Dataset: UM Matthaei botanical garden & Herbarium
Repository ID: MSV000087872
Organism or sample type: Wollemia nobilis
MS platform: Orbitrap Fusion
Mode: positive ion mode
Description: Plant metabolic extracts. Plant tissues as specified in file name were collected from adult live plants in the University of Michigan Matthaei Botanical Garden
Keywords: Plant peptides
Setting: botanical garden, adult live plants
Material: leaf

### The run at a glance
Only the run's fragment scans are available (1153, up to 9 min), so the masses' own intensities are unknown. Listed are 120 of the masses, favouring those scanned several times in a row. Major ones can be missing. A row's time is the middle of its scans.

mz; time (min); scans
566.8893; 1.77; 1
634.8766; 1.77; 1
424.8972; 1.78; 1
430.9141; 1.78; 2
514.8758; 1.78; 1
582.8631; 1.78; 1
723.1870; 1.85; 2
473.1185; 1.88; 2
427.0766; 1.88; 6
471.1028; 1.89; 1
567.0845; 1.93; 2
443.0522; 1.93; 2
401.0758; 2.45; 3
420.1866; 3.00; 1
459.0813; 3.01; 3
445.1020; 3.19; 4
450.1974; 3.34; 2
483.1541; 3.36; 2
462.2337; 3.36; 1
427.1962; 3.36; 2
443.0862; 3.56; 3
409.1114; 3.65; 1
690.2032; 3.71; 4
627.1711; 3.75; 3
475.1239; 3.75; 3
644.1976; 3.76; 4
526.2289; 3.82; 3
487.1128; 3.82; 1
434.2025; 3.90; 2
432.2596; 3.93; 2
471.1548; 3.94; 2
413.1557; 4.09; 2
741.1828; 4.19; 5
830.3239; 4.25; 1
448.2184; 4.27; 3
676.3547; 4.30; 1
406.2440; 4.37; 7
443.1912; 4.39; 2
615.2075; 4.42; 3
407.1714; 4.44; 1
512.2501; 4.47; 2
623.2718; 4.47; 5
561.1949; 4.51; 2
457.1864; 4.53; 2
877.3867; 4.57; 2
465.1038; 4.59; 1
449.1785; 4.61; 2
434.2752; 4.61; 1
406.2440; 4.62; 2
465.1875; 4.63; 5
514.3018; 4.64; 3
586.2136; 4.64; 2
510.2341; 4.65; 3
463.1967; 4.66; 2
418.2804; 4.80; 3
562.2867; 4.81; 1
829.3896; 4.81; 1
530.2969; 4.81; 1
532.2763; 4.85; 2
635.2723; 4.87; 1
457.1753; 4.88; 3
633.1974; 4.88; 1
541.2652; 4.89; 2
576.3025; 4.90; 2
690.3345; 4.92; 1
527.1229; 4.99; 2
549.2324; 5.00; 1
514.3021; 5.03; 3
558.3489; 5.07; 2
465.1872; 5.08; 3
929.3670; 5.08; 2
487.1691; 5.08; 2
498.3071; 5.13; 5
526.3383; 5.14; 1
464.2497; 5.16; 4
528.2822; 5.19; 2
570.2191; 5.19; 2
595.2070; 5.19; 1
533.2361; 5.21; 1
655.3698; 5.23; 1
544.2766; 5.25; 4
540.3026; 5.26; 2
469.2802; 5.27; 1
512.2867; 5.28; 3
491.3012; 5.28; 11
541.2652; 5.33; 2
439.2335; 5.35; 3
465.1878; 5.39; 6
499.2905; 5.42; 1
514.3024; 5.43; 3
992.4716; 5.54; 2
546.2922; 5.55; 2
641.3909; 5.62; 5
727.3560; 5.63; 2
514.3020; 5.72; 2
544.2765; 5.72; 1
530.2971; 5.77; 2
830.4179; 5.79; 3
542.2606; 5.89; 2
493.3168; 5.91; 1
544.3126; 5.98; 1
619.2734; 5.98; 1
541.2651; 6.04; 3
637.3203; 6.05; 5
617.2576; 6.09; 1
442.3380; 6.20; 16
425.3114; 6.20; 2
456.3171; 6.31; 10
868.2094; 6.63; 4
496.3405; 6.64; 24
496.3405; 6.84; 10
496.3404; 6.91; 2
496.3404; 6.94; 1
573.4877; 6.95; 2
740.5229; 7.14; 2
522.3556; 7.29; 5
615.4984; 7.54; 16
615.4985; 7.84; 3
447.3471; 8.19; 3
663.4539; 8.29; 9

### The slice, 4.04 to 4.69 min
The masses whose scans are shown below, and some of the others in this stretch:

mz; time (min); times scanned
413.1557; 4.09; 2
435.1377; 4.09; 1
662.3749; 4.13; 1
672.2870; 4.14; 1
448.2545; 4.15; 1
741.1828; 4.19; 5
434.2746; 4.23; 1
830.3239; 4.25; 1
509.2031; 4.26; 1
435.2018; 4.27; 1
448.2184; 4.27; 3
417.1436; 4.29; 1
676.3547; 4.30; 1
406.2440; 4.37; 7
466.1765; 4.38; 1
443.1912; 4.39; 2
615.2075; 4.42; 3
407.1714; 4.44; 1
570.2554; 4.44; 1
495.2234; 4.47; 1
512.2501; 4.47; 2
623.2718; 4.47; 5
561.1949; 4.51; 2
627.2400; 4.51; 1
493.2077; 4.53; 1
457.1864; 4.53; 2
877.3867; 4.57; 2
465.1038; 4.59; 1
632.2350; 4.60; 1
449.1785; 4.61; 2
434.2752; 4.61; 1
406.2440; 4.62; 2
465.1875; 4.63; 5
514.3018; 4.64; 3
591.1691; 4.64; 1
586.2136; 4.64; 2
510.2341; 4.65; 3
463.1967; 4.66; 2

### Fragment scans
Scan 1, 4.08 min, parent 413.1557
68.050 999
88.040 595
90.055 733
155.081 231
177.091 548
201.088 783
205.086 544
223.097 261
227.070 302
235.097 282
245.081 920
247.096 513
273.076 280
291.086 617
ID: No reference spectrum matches. Formula candidates: C18H25N2O9+ 0.47. By mass alone: 90.055 C3H8NO2+, 88.040 C3H6NO2+, 68.050 C4H6N+.

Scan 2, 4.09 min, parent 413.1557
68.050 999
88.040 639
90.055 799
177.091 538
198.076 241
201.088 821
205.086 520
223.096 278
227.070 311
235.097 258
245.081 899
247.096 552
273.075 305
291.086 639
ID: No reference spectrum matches. Formula candidates: C18H25N2O9+ 0.48. By mass alone: 90.055 C3H8NO2+, 88.040 C3H6NO2+, 68.050 C4H6N+.

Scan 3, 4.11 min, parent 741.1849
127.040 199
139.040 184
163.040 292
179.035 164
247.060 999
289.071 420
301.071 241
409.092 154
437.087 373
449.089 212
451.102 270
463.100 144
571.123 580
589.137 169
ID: Likely cinchonain IIa, O=C1CC(c2ccc(O)c(O)c2)c2c(cc(O)c3c2OC(c2ccc(O)c(O)c2)C(O)C3c2c(O)cc(O)c3c2OC(c2ccc(O)c(O)c2)C(O)C3)O1 (C39H32O15, [M+H]+). Likely class: Flavonoids.
Possible structures for C39H32O15 [M+H]+ (probability): 71% cinchonain IIa, O=C1CC(c2ccc(O)c(O)c2)c2c(cc(O)c3c2OC(c2ccc(O)c(O)c2)C(O)C3c2c(O)cc(O)c3c2OC(c2ccc(O)c(O)c2)C(O)C3)O1; 29% none of these
Peak assignments: 589.137 = C31H25O12+; 571.123 = C31H23O11+; 451.102 = C24H19O9+; 449.089 = C24H17O9+; 437.087 = C23H17O9+; 409.092 = C22H17O8+; 301.071 = C16H13O6+; 289.071 = C15H13O6+; 247.060 = C13H11O5+; 179.035 = C9H7O4+; 163.040 = C9H7O3+; 139.040 = C7H7O3+; 127.040 = C6H7O3+

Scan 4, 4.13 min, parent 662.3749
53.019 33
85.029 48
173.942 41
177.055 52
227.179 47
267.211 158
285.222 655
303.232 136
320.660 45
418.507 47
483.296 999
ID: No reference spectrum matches. Formula candidates: C32H56NO13+ 0.63. If right, neutral C32H52O13, [M+NH4]+. If C32H56NO13+: assigned product ions: 483.296 C26H43O8+, 303.232 C20H31O2+, 285.222 C20H29O+, 267.211 C20H27+, 227.179 C17H23+, 177.055 C10H9O3+, 85.029 C4H5O2+.

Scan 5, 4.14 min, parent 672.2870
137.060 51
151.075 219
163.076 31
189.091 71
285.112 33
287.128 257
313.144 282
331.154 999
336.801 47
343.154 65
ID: Tentatively COc1cc(C2Oc3c(OC)cc(CCCO)cc3C2COC2OC(COC3OCC(O)(CO)C3O)C(O)C(O)C2O)ccc1O or a related isomer (C31H42O15, [M+NH4]+). Likely class: 2-arylbenzofuran flavonoids.
Possible structures for C31H42O15 [M+NH4]+ (probability): 14% COc1cc(C2Oc3c(OC)cc(CCCO)cc3C2COC2OC(COC3OCC(O)(CO)C3O)C(O)C(O)C2O)ccc1O; 4% COc1cc(C2Oc3c(OC)cc(CCCO)cc3C2CO)ccc1OC1OC(COC2OCC(O)(CO)C2O)C(O)C(O)C1O; 82% none of these
Peak assignments: 343.154 = C20H23O5+; 331.154 = C19H23O5+; 313.144 = C19H21O4+; 287.128 = C17H19O4+; 189.091 = C12H13O2+; 151.075 = C9H11O2+; 137.060 = C8H9O2+

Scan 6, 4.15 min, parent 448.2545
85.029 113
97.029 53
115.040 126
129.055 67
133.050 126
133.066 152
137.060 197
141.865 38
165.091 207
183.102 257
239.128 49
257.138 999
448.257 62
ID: Likely formula C21H34O9 ([M+NH4]+, ion C21H38NO9+). This scan alone may not settle the call.
Peak assignments: 448.257 = C21H38NO9+ precursor; 257.138 = C13H21O5+; 239.128 = C13H19O4+; 183.102 = C10H15O3+; 165.091 = C10H13O2+; 137.060 = C8H9O2+; 133.066 = C9H9O+; 133.050 = C5H9O4+; 129.055 = C6H9O3+; 115.040 = C5H7O3+; 97.029 = C5H5O2+; 85.029 = C4H5O2+

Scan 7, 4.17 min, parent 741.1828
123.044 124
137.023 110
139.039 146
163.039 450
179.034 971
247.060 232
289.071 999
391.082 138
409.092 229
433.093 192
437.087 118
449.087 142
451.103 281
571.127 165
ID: Likely cinchonain IIa, O=C1CC(c2ccc(O)c(O)c2)c2c(cc(O)c3c2OC(c2ccc(O)c(O)c2)C(O)C3c2c(O)cc(O)c3c2OC(c2ccc(O)c(O)c2)C(O)C3)O1 (C39H32O15, [M+H]+). Likely class: Flavonoids.
Possible structures for C39H32O15 [M+H]+ (probability): 75% cinchonain IIa, O=C1CC(c2ccc(O)c(O)c2)c2c(cc(O)c3c2OC(c2ccc(O)c(O)c2)C(O)C3c2c(O)cc(O)c3c2OC(c2ccc(O)c(O)c2)C(O)C3)O1; 25% none of these
Peak assignments: 571.127 = C31H23O11+; 451.103 = C24H19O9+; 449.087 = C24H17O9+; 437.087 = C23H17O9+; 433.093 = C24H17O8+; 409.092 = C22H17O8+; 391.082 = C22H15O7+; 289.071 = C15H13O6+; 247.060 = C13H11O5+; 179.034 = C9H7O4+; 163.039 = C9H7O3+; 139.039 = C7H7O3+; 137.023 = C7H5O3+; 123.044 = C7H7O2+

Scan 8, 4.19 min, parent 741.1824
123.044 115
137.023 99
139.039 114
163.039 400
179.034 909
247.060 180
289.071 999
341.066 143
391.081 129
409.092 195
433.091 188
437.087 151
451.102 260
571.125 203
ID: Likely cinchonain IIa, O=C1CC(c2ccc(O)c(O)c2)c2c(cc(O)c3c2OC(c2ccc(O)c(O)c2)C(O)C3c2c(O)cc(O)c3c2OC(c2ccc(O)c(O)c2)C(O)C3)O1 (C39H32O15, [M+H]+). Likely class: Flavonoids.
Possible structures for C39H32O15 [M+H]+ (probability): 75% cinchonain IIa, O=C1CC(c2ccc(O)c(O)c2)c2c(cc(O)c3c2OC(c2ccc(O)c(O)c2)C(O)C3c2c(O)cc(O)c3c2OC(c2ccc(O)c(O)c2)C(O)C3)O1; 25% none of these
Peak assignments: 571.125 = C31H23O11+; 451.102 = C24H19O9+; 437.087 = C23H17O9+; 433.091 = C24H17O8+; 409.092 = C22H17O8+; 391.081 = C22H15O7+; 341.066 = C18H13O7+; 289.071 = C15H13O6+; 247.060 = C13H11O5+; 179.034 = C9H7O4+; 163.039 = C9H7O3+; 139.039 = C7H7O3+; 137.023 = C7H5O3+; 123.044 = C7H7O2+

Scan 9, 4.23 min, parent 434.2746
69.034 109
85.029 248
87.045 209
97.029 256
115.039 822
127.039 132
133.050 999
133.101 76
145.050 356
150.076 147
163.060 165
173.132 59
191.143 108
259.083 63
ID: Ion formula probably C21H40NO8+. This scan alone may not settle the call.
Peak assignments: 191.143 = C13H19O+; 173.132 = C13H17+; 163.060 = C6H11O5+; 150.076 = C5H12NO4+; 145.050 = C6H9O4+; 133.101 = C10H13+; 133.050 = C5H9O4+; 127.039 = C6H7O3+; 115.039 = C5H7O3+; 97.029 = C5H5O2+; 87.045 = C4H7O2+; 85.029 = C4H5O2+; 69.034 = C4H5O+

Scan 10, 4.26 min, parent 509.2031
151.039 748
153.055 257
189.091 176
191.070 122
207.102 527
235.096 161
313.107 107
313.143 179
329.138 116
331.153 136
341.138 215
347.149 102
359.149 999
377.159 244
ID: Ion formula probably C25H33O11+.
Peak assignments: 377.159 = C20H25O7+; 359.149 = C20H23O6+; 347.149 = C19H23O6+; 341.138 = C20H21O5+; 329.138 = C19H21O5+; 313.143 = C19H21O4+; 313.107 = C18H17O5+; 235.096 = C13H15O4+; 207.102 = C12H15O3+; 189.091 = C12H13O2+; 153.055 = C8H9O3+; 151.039 = C8H7O3+

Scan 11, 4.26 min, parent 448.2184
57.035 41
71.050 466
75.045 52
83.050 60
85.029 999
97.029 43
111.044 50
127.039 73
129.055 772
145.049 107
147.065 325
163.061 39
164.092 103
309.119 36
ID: Tentatively CC1OC(OC2C(O)C(CO)OC(OCCc3ccccc3)C2O)C(O)C(O)C1O or a related isomer (C20H30O10, [M+NH4]+). Likely class: Organooxygen compounds.
Peak assignments: 164.092 = C6H14NO4+; 147.065 = C6H11O4+; 145.049 = C6H9O4+; 129.055 = C6H9O3+; 127.039 = C6H7O3+; 111.044 = C6H7O2+; 97.029 = C5H5O2+; 85.029 = C4H5O2+; 83.050 = C5H7O+; 75.045 = C3H7O2+; 71.050 = C4H7O+; 57.035 = C3H5O+

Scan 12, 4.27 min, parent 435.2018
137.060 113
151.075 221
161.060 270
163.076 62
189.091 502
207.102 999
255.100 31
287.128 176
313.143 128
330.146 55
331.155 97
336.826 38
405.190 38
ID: Likely formula C23H30O8 ([M+H]+, ion C23H31O8+).
Possible structures for C23H30O8 [M+H]+ (probability): 26% COc1cc(C2Oc3c(OC)cc(CCCO)cc3C2CO)ccc1OC(CO)CO; 5% COc1cc(C2Oc3c(OC)cc(CCCO)cc3C2CO)ccc1OC(O)CCO; 69% none of these
Peak assignments: 331.155 = C19H23O5+; 313.143 = C19H21O4+; 287.128 = C17H19O4+; 207.102 = C12H15O3+; 189.091 = C12H13O2+; 163.076 = C10H11O2+; 161.060 = C10H9O2+; 151.075 = C9H11O2+; 137.060 = C8H9O2+

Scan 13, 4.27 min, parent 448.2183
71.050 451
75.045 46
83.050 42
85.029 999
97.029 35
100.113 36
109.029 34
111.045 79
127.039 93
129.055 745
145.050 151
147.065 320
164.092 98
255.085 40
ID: Tentatively CC1OC(OC2C(O)C(CO)OC(OCCc3ccccc3)C2O)C(O)C(O)C1O or a related isomer (C20H30O10, [M+NH4]+). Likely class: Organooxygen compounds.
Peak assignments: 164.092 = C6H14NO4+; 147.065 = C6H11O4+; 145.050 = C6H9O4+; 129.055 = C6H9O3+; 127.039 = C6H7O3+; 111.045 = C6H7O2+; 85.029 = C4H5O2+; 83.050 = C5H7O+; 75.045 = C3H7O2+; 71.050 = C4H7O+

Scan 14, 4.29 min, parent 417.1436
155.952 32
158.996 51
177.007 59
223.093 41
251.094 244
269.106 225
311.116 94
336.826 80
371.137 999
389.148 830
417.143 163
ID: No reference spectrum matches. Formula candidates: C18H26ClN2O7+ 0.11.

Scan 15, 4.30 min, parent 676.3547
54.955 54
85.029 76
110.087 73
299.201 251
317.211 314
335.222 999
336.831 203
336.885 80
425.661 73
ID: Likely formula C32H50O14 ([M+NH4]+, ion C32H54NO14+).
Peak assignments: 335.222 = C20H31O4+; 317.211 = C20H29O3+; 299.201 = C20H27O2+; 85.029 = C4H5O2+

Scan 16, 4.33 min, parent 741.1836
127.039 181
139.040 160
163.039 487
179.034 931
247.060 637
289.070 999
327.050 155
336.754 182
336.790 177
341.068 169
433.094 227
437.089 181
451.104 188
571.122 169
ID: Likely cinchonain IIa, O=C1CC(c2ccc(O)c(O)c2)c2c(cc(O)c3c2OC(c2ccc(O)c(O)c2)C(O)C3c2c(O)cc(O)c3c2OC(c2ccc(O)c(O)c2)C(O)C3)O1 (C39H32O15, [M+H]+). Likely class: Flavonoids.
Possible structures for C39H32O15 [M+H]+ (probability): 73% cinchonain IIa, O=C1CC(c2ccc(O)c(O)c2)c2c(cc(O)c3c2OC(c2ccc(O)c(O)c2)C(O)C3c2c(O)cc(O)c3c2OC(c2ccc(O)c(O)c2)C(O)C3)O1; 27% none of these
Peak assignments: 571.122 = C31H23O11+; 451.104 = C24H19O9+; 437.089 = C23H17O9+; 433.094 = C24H17O8+; 341.068 = C18H13O7+; 327.050 = C17H11O7+; 289.070 = C15H13O6+; 247.060 = C13H11O5+; 179.034 = C9H7O4+; 163.039 = C9H7O3+; 139.040 = C7H7O3+; 127.039 = C6H7O3+

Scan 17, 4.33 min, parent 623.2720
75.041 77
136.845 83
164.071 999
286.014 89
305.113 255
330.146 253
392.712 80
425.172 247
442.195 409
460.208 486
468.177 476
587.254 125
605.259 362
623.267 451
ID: Ion formula probably C32H39N4O9+.
Peak assignments: 623.267 = C32H39N4O9+ precursor; 605.259 = C32H37N4O8+; 587.254 = C32H35N4O7+; 468.177 = C24H26N3O7+; 460.208 = C23H30N3O7+; 425.172 = C23H25N2O6+; 330.146 = C17H20N3O4+; 305.113 = C15H17N2O5+; 164.071 = C9H10NO2+

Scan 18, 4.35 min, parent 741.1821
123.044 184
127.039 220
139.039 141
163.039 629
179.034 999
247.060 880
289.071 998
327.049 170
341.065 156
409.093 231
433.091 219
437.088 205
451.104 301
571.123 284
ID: Likely cinchonain IIa, O=C1CC(c2ccc(O)c(O)c2)c2c(cc(O)c3c2OC(c2ccc(O)c(O)c2)C(O)C3c2c(O)cc(O)c3c2OC(c2ccc(O)c(O)c2)C(O)C3)O1 (C39H32O15, [M+H]+). Likely class: Flavonoids.
Possible structures for C39H32O15 [M+H]+ (probability): 75% cinchonain IIa, O=C1CC(c2ccc(O)c(O)c2)c2c(cc(O)c3c2OC(c2ccc(O)c(O)c2)C(O)C3c2c(O)cc(O)c3c2OC(c2ccc(O)c(O)c2)C(O)C3)O1; 25% none of these
Peak assignments: 571.123 = C31H23O11+; 451.104 = C24H19O9+; 437.088 = C23H17O9+; 409.093 = C22H17O8+; 341.065 = C18H13O7+; 327.049 = C17H11O7+; 289.071 = C15H13O6+; 247.060 = C13H11O5+; 179.034 = C9H7O4+; 163.039 = C9H7O3+; 139.039 = C7H7O3+; 127.039 = C6H7O3+; 123.044 = C7H7O2+

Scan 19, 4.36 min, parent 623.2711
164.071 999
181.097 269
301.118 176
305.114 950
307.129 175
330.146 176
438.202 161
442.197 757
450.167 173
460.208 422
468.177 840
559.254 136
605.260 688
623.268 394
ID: Likely formula C32H38N4O9 ([M+H]+, ion C32H39N4O9+).
Peak assignments: 623.268 = C32H39N4O9+ precursor; 605.260 = C32H37N4O8+; 468.177 = C24H26N3O7+; 460.208 = C23H30N3O7+; 450.167 = C24H24N3O6+; 442.197 = C23H28N3O6+; 438.202 = C24H28N3O5+; 330.146 = C17H20N3O4+; 307.129 = C15H19N2O5+; 305.114 = C15H17N2O5+; 301.118 = C16H17N2O4+; 181.097 = C9H13N2O2+; 164.071 = C9H10NO2+

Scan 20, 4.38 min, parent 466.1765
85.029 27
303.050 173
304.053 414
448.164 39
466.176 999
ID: Ion formula probably C21H30NaO10+. The selected precursor is its M+1 isotope peak.

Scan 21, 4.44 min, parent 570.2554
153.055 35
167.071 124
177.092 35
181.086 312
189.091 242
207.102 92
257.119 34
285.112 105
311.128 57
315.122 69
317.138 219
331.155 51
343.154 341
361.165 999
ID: Tentatively COc1cc(C2Oc3c(OC)cc(CCCO)cc3C2COC2OC(CO)C(O)C(O)C2O)cc(OC)c1O or a related isomer (C27H36O12, [M+NH4]+). Likely class: 2-arylbenzofuran flavonoids.
Peak assignments: 361.165 = C20H25O6+; 343.154 = C20H23O5+; 331.155 = C19H23O5+; 317.138 = C18H21O5+; 311.128 = C19H19O4+; 285.112 = C17H17O4+; 207.102 = C12H15O3+; 189.091 = C12H13O2+; 181.086 = C10H13O3+; 167.071 = C9H11O3+

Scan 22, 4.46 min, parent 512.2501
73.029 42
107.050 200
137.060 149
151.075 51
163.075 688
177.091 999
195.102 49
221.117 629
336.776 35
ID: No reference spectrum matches. Formula candidates: C25H38NO10+ 0.52. If right, neutral C25H34O10, [M+NH4]+. If C25H38NO10+: fragment formulas: 221.117 C13H17O3+, 195.102 C11H15O3+, 177.091 C11H13O2+, 163.075 C10H11O2+, 151.075 C9H11O2+, 137.060 C8H9O2+, 107.050 C7H7O+, 73.029 C3H5O2+.

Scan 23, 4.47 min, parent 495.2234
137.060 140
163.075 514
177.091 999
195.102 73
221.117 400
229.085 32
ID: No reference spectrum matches. Formula candidates: C25H35O10+ 0.85; C26H31N4O6+ 0.09. If C25H35O10+: peaks explained: 221.117 C13H17O3+, 195.102 C11H15O3+, 177.091 C11H13O2+, 163.075 C10H11O2+, 137.060 C8H9O2+.

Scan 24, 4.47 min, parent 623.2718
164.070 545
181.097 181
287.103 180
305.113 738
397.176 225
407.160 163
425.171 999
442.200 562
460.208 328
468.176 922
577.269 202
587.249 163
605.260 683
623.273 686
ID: Ion formula probably C32H39N4O9+.
Peak assignments: 623.273 = C32H39N4O9+ precursor; 605.260 = C32H37N4O8+; 587.249 = C32H35N4O7+; 577.269 = C31H37N4O7+; 468.176 = C24H26N3O7+; 460.208 = C23H30N3O7+; 442.200 = C23H28N3O6+; 425.171 = C23H25N2O6+; 407.160 = C23H23N2O5+; 397.176 = C22H25N2O5+; 305.113 = C15H17N2O5+; 287.103 = C15H15N2O4+; 181.097 = C9H13N2O2+; 164.070 = C9H10NO2+

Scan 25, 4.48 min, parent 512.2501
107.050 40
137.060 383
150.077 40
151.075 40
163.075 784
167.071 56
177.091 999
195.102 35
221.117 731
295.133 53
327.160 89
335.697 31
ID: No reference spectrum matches. Formula: undetermined.

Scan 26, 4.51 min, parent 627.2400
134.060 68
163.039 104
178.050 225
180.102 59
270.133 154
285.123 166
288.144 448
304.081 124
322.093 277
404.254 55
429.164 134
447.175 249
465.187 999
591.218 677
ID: Likely formula C28H38N2O14 ([M+H]+, ion C28H39N2O14+).
Peak assignments: 591.218 = C28H35N2O12+; 465.187 = C22H29N2O9+; 447.175 = C19H29NO11+•; 322.093 = C15H16NO7+; 304.081 = C15H14NO6+; 288.144 = C13H22NO6+; 285.123 = C16H17N2O3+; 270.133 = C13H20NO5+; 180.102 = C10H14NO2+; 178.050 = C9H8NO3+; 163.039 = C9H7O3+; 134.060 = C8H8NO+

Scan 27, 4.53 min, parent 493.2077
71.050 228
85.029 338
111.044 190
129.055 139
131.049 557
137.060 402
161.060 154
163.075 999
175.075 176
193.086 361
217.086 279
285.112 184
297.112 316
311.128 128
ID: Likely formula C25H32O10 ([M+H]+, ion C25H33O10+).
Peak assignments: 311.128 = C19H19O4+; 297.112 = C18H17O4+; 285.112 = C17H17O4+; 217.086 = C13H13O3+; 193.086 = C11H13O3+; 175.075 = C11H11O2+; 163.075 = C10H11O2+; 161.060 = C10H9O2+; 137.060 = C8H9O2+; 131.049 = C9H7O+; 129.055 = C6H9O3+; 111.044 = C6H7O2+; 85.029 = C4H5O2+; 71.050 = C4H7O+

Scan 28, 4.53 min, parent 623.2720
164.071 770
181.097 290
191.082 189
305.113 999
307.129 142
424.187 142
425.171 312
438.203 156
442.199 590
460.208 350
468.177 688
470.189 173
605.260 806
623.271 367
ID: Likely formula C32H38N4O9 ([M+H]+, ion C32H39N4O9+).
Peak assignments: 623.271 = C32H39N4O9+ precursor; 605.260 = C32H37N4O8+; 468.177 = C24H26N3O7+; 460.208 = C23H30N3O7+; 442.199 = C23H28N3O6+; 438.203 = C24H28N3O5+; 425.171 = C23H25N2O6+; 424.187 = C23H26N3O5+; 307.129 = C15H19N2O5+; 305.113 = C15H17N2O5+; 191.082 = C10H11N2O2+; 181.097 = C9H13N2O2+; 164.071 = C9H10NO2+

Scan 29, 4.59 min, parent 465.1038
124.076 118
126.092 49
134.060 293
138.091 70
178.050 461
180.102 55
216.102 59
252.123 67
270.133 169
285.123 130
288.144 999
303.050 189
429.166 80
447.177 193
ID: Ion formula probably C21H21O12+. This scan alone may not settle the call. Much of the strong signal is not assigned to this ion.

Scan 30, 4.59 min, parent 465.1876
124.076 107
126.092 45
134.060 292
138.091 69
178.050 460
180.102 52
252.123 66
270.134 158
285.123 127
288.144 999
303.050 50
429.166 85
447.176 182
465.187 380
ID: Likely formula C22H28N2O9 ([M+H]+, ion C22H29N2O9+). This scan alone may not settle the call.
Peak assignments: 465.187 = C22H29N2O9+ precursor; 447.176 = C22H27N2O8+; 429.166 = C22H25N2O7+; 303.050 = C15H11O7+; 288.144 = C13H22NO6+; 285.123 = C16H17N2O3+; 270.134 = C13H20NO5+; 252.123 = C13H18NO4+; 180.102 = C10H14NO2+; 178.050 = C9H8NO3+; 138.091 = C8H12NO+; 134.060 = C8H8NO+; 126.092 = C7H12NO+; 124.076 = C7H10NO+

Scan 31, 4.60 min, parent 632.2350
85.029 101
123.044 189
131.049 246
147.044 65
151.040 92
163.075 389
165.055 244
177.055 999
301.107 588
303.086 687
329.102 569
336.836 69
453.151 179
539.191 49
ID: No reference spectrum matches. Formula candidates: C31H38NO13+ 0.49. By mass alone: 85.029 C4H5O2+.

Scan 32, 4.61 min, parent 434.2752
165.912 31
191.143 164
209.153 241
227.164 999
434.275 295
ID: Likely formula C21H36O8 ([M+NH4]+, ion C21H40NO8+).
Peak assignments: 434.275 = C21H40NO8+ precursor; 227.164 = C13H23O3+; 209.153 = C13H21O2+; 191.143 = C13H19O+

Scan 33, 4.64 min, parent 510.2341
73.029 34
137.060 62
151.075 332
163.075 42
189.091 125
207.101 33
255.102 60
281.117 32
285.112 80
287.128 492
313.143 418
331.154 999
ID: Tentatively COc1cc(C2Oc3c(OC)cc(CCCO)cc3C2COC2OCC(O)C(O)C2O)ccc1O or a related isomer (C25H32O10, [M+NH4]+). Likely class: 2-arylbenzofuran flavonoids.
Possible structures for C25H32O10 [M+NH4]+ (probability): 9% COc1cc(C2Oc3c(OC)cc(CCCO)cc3C2COC2OCC(O)C(O)C2O)ccc1O; 3% COc1cc(C2Oc3c(OC)cc(CCCO)cc3C2COC2OC(CO)C(O)C2O)ccc1O; 88% none of these
Peak assignments: 331.154 = C19H23O5+; 313.143 = C19H21O4+; 287.128 = C17H19O4+; 285.112 = C17H17O4+; 255.102 = C16H15O3+; 189.091 = C12H13O2+; 163.075 = C10H11O2+; 151.075 = C9H11O2+; 137.060 = C8H9O2+

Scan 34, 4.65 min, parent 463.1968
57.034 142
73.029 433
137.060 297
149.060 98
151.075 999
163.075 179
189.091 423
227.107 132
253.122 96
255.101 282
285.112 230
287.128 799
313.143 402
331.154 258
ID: Ion formula probably C24H31O9+.
Peak assignments: 331.154 = C19H23O5+; 313.143 = C19H21O4+; 287.128 = C17H19O4+; 285.112 = C17H17O4+; 255.101 = C16H15O3+; 253.122 = C17H17O2+; 227.107 = C15H15O2+; 189.091 = C12H13O2+; 163.075 = C10H11O2+; 151.075 = C9H11O2+; 149.060 = C9H9O2+; 137.060 = C8H9O2+; 73.029 = C3H5O2+; 57.034 = C3H5O+

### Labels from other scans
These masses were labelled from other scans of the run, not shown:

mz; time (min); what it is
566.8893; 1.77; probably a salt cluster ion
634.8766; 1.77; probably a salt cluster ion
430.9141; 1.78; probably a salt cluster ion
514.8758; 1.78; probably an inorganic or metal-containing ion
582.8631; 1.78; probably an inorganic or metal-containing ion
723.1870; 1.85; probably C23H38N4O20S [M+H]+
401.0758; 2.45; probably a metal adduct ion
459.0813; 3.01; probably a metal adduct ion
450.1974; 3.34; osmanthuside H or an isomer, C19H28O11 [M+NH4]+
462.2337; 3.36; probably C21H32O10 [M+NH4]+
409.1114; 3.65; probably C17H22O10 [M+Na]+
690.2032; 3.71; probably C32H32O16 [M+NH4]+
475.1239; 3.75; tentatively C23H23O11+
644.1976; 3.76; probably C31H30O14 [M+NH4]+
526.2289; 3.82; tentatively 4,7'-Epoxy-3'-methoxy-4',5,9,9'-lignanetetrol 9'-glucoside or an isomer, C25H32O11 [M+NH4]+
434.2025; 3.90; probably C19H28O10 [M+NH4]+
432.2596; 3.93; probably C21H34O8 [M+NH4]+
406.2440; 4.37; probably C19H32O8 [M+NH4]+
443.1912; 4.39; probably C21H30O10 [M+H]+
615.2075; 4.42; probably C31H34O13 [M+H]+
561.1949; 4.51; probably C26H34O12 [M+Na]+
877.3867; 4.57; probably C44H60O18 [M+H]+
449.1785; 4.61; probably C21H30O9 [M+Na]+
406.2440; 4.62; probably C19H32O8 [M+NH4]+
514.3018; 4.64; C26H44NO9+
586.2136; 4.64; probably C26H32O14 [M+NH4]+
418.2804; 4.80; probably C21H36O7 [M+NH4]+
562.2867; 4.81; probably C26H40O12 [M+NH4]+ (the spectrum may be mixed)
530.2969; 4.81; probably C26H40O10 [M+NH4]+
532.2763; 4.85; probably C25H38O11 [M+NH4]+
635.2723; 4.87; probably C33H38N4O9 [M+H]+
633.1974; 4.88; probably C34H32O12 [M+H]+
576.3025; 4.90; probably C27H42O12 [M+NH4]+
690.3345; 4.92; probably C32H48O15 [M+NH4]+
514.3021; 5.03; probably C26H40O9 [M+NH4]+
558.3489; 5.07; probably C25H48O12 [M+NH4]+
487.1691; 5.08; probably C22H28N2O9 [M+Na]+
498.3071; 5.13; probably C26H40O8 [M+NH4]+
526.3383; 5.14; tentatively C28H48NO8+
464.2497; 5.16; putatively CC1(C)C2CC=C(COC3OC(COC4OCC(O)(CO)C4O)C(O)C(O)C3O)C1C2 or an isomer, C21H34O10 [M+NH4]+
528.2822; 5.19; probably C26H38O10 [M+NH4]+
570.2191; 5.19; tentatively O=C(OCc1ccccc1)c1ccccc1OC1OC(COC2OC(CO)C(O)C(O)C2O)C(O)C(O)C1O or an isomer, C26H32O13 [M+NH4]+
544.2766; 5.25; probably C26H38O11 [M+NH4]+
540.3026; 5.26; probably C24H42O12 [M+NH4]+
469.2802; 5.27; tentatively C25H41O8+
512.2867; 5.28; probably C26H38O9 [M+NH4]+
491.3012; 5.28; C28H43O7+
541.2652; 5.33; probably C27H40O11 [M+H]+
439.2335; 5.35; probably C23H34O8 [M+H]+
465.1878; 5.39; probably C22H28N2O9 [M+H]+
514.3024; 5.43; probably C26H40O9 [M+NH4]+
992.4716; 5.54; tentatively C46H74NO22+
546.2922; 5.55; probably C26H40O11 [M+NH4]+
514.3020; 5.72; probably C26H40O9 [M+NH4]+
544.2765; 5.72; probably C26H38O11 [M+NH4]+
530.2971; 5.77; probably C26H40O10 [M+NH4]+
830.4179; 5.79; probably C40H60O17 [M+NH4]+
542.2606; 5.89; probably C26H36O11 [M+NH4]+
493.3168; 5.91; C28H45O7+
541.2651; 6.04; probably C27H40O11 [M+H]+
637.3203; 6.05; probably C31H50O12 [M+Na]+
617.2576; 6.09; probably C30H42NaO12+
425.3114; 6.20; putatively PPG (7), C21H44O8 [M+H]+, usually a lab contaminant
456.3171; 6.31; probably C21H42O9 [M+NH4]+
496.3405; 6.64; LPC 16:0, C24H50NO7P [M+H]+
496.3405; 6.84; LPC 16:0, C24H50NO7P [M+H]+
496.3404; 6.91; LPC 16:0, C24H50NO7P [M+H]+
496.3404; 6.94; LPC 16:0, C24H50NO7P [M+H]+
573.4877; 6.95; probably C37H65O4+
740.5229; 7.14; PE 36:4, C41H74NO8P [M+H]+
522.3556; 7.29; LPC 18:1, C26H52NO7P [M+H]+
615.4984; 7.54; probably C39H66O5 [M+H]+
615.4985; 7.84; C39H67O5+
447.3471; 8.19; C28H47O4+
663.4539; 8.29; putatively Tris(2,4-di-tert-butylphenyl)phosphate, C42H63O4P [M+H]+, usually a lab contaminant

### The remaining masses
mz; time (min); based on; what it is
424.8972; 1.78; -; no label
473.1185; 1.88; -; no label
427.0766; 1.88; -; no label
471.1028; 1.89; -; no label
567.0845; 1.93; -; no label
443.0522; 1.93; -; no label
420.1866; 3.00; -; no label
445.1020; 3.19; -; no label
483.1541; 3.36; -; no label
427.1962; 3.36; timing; probably [M+H-H2O]+ of the molecule that gives 462.2337 (C21H32O10)
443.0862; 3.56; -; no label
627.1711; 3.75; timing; probably [M+H]+ of the molecule that gives 644.1976 (C31H30O14)
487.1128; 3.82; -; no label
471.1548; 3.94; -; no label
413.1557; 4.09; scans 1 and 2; no label
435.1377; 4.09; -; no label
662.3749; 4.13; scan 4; no label
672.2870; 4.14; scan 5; tentatively COc1cc(C2Oc3c(OC)cc(CCCO)cc3C2COC2OC(COC3OCC(O)(CO)C3O)C(O)C(O)C2O)ccc1O or an isomer, C31H42O15 [M+NH4]+
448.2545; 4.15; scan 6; probably C21H34O9 [M+NH4]+
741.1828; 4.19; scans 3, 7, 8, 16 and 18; likely cinchonain IIa, C39H32O15 [M+H]+
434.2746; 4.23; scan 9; tentatively C21H40NO8+
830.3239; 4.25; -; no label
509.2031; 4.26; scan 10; tentatively C25H33O11+
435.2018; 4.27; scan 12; probably C23H30O8 [M+H]+
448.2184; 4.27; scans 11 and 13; tentatively CC1OC(OC2C(O)C(CO)OC(OCCc3ccccc3)C2O)C(O)C(O)C1O or an isomer, C20H30O10 [M+NH4]+
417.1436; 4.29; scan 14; no label
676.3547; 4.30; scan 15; probably C32H50O14 [M+NH4]+
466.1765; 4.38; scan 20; perhaps an isotope peak of C21H30NaO10+
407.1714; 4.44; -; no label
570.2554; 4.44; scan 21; tentatively COc1cc(C2Oc3c(OC)cc(CCCO)cc3C2COC2OC(CO)C(O)C(O)C2O)cc(OC)c1O or an isomer, C27H36O12 [M+NH4]+
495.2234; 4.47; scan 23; no label
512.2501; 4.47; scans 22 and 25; no label
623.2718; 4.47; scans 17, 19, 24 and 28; probably C32H38N4O9 [M+H]+
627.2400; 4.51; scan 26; probably C28H38N2O14 [M+H]+
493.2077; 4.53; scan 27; probably C25H32O10 [M+H]+
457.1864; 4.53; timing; probably [M+H-2H2O]+ of the molecule that gives 493.2077 (C25H32O10)
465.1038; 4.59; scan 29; tentatively C21H21O12+ (the spectrum may be mixed)
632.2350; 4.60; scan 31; no label
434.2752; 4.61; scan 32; probably C21H36O8 [M+NH4]+
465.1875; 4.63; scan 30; probably C22H28N2O9 [M+H]+
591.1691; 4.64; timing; probably [M+Na]+ of the molecule that gives 586.2136 (C26H32O14)
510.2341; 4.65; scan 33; tentatively COc1cc(C2Oc3c(OC)cc(CCCO)cc3C2COC2OCC(O)C(O)C2O)ccc1O or an isomer, C25H32O10 [M+NH4]+
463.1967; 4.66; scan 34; tentatively C24H31O9+
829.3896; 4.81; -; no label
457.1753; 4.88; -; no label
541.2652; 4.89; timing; probably [M+H-H2O]+ of the molecule that gives 576.3025 (C27H42O12)
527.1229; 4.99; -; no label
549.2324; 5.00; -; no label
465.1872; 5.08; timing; probably [M+H]+ of the molecule that gives 487.1691 (C22H28N2O9)
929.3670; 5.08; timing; probably [2M+H]+ of the molecule that gives 487.1691 (C22H28N2O9)
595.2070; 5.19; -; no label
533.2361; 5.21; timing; probably [M+Na]+ of the molecule that gives 528.2822 (C26H38O10)
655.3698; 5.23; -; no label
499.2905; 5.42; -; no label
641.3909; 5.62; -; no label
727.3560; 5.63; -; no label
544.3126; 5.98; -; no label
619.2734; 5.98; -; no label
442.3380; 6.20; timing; probably [M+NH4]+ of the molecule that gives 425.3114 (putatively PPG (7)), usually a lab contaminant
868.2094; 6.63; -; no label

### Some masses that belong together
- At 3.36 min, 2 masses probably come from one molecule, C21H32O10: 462.2337 [M+NH4]+ and 427.1962 [M+H-H2O]+.
- At 3.76 min, 2 masses probably come from one molecule, C31H30O14: 644.1976 [M+NH4]+ and 627.1711 [M+H]+.
- At 4.53 min, 2 masses probably come from one molecule, C25H32O10: 493.2077 [M+H]+ and 457.1864 [M+H-2H2O]+.
- At 4.64 min, 2 masses probably come from one molecule, C26H32O14: 586.2136 [M+NH4]+ and 591.1691 [M+Na]+.
- At 4.90 min, 2 masses probably come from one molecule, C27H42O12: 576.3025 [M+NH4]+ and 541.2652 [M+H-H2O]+.
- At 5.08 min, 3 masses probably come from one molecule, C22H28N2O9: 487.1691 [M+Na]+, 465.1872 [M+H]+ and 929.3670 [2M+H]+.
- At 5.19 min, 2 masses probably come from one molecule, C26H38O10: 528.2822 [M+NH4]+ and 533.2361 [M+Na]+.
- At 6.20 min, 2 masses probably come from one molecule, putatively PPG (7) (C21H44O8), usually a lab contaminant: 425.3114 [M+H]+ and 442.3380 [M+NH4]+.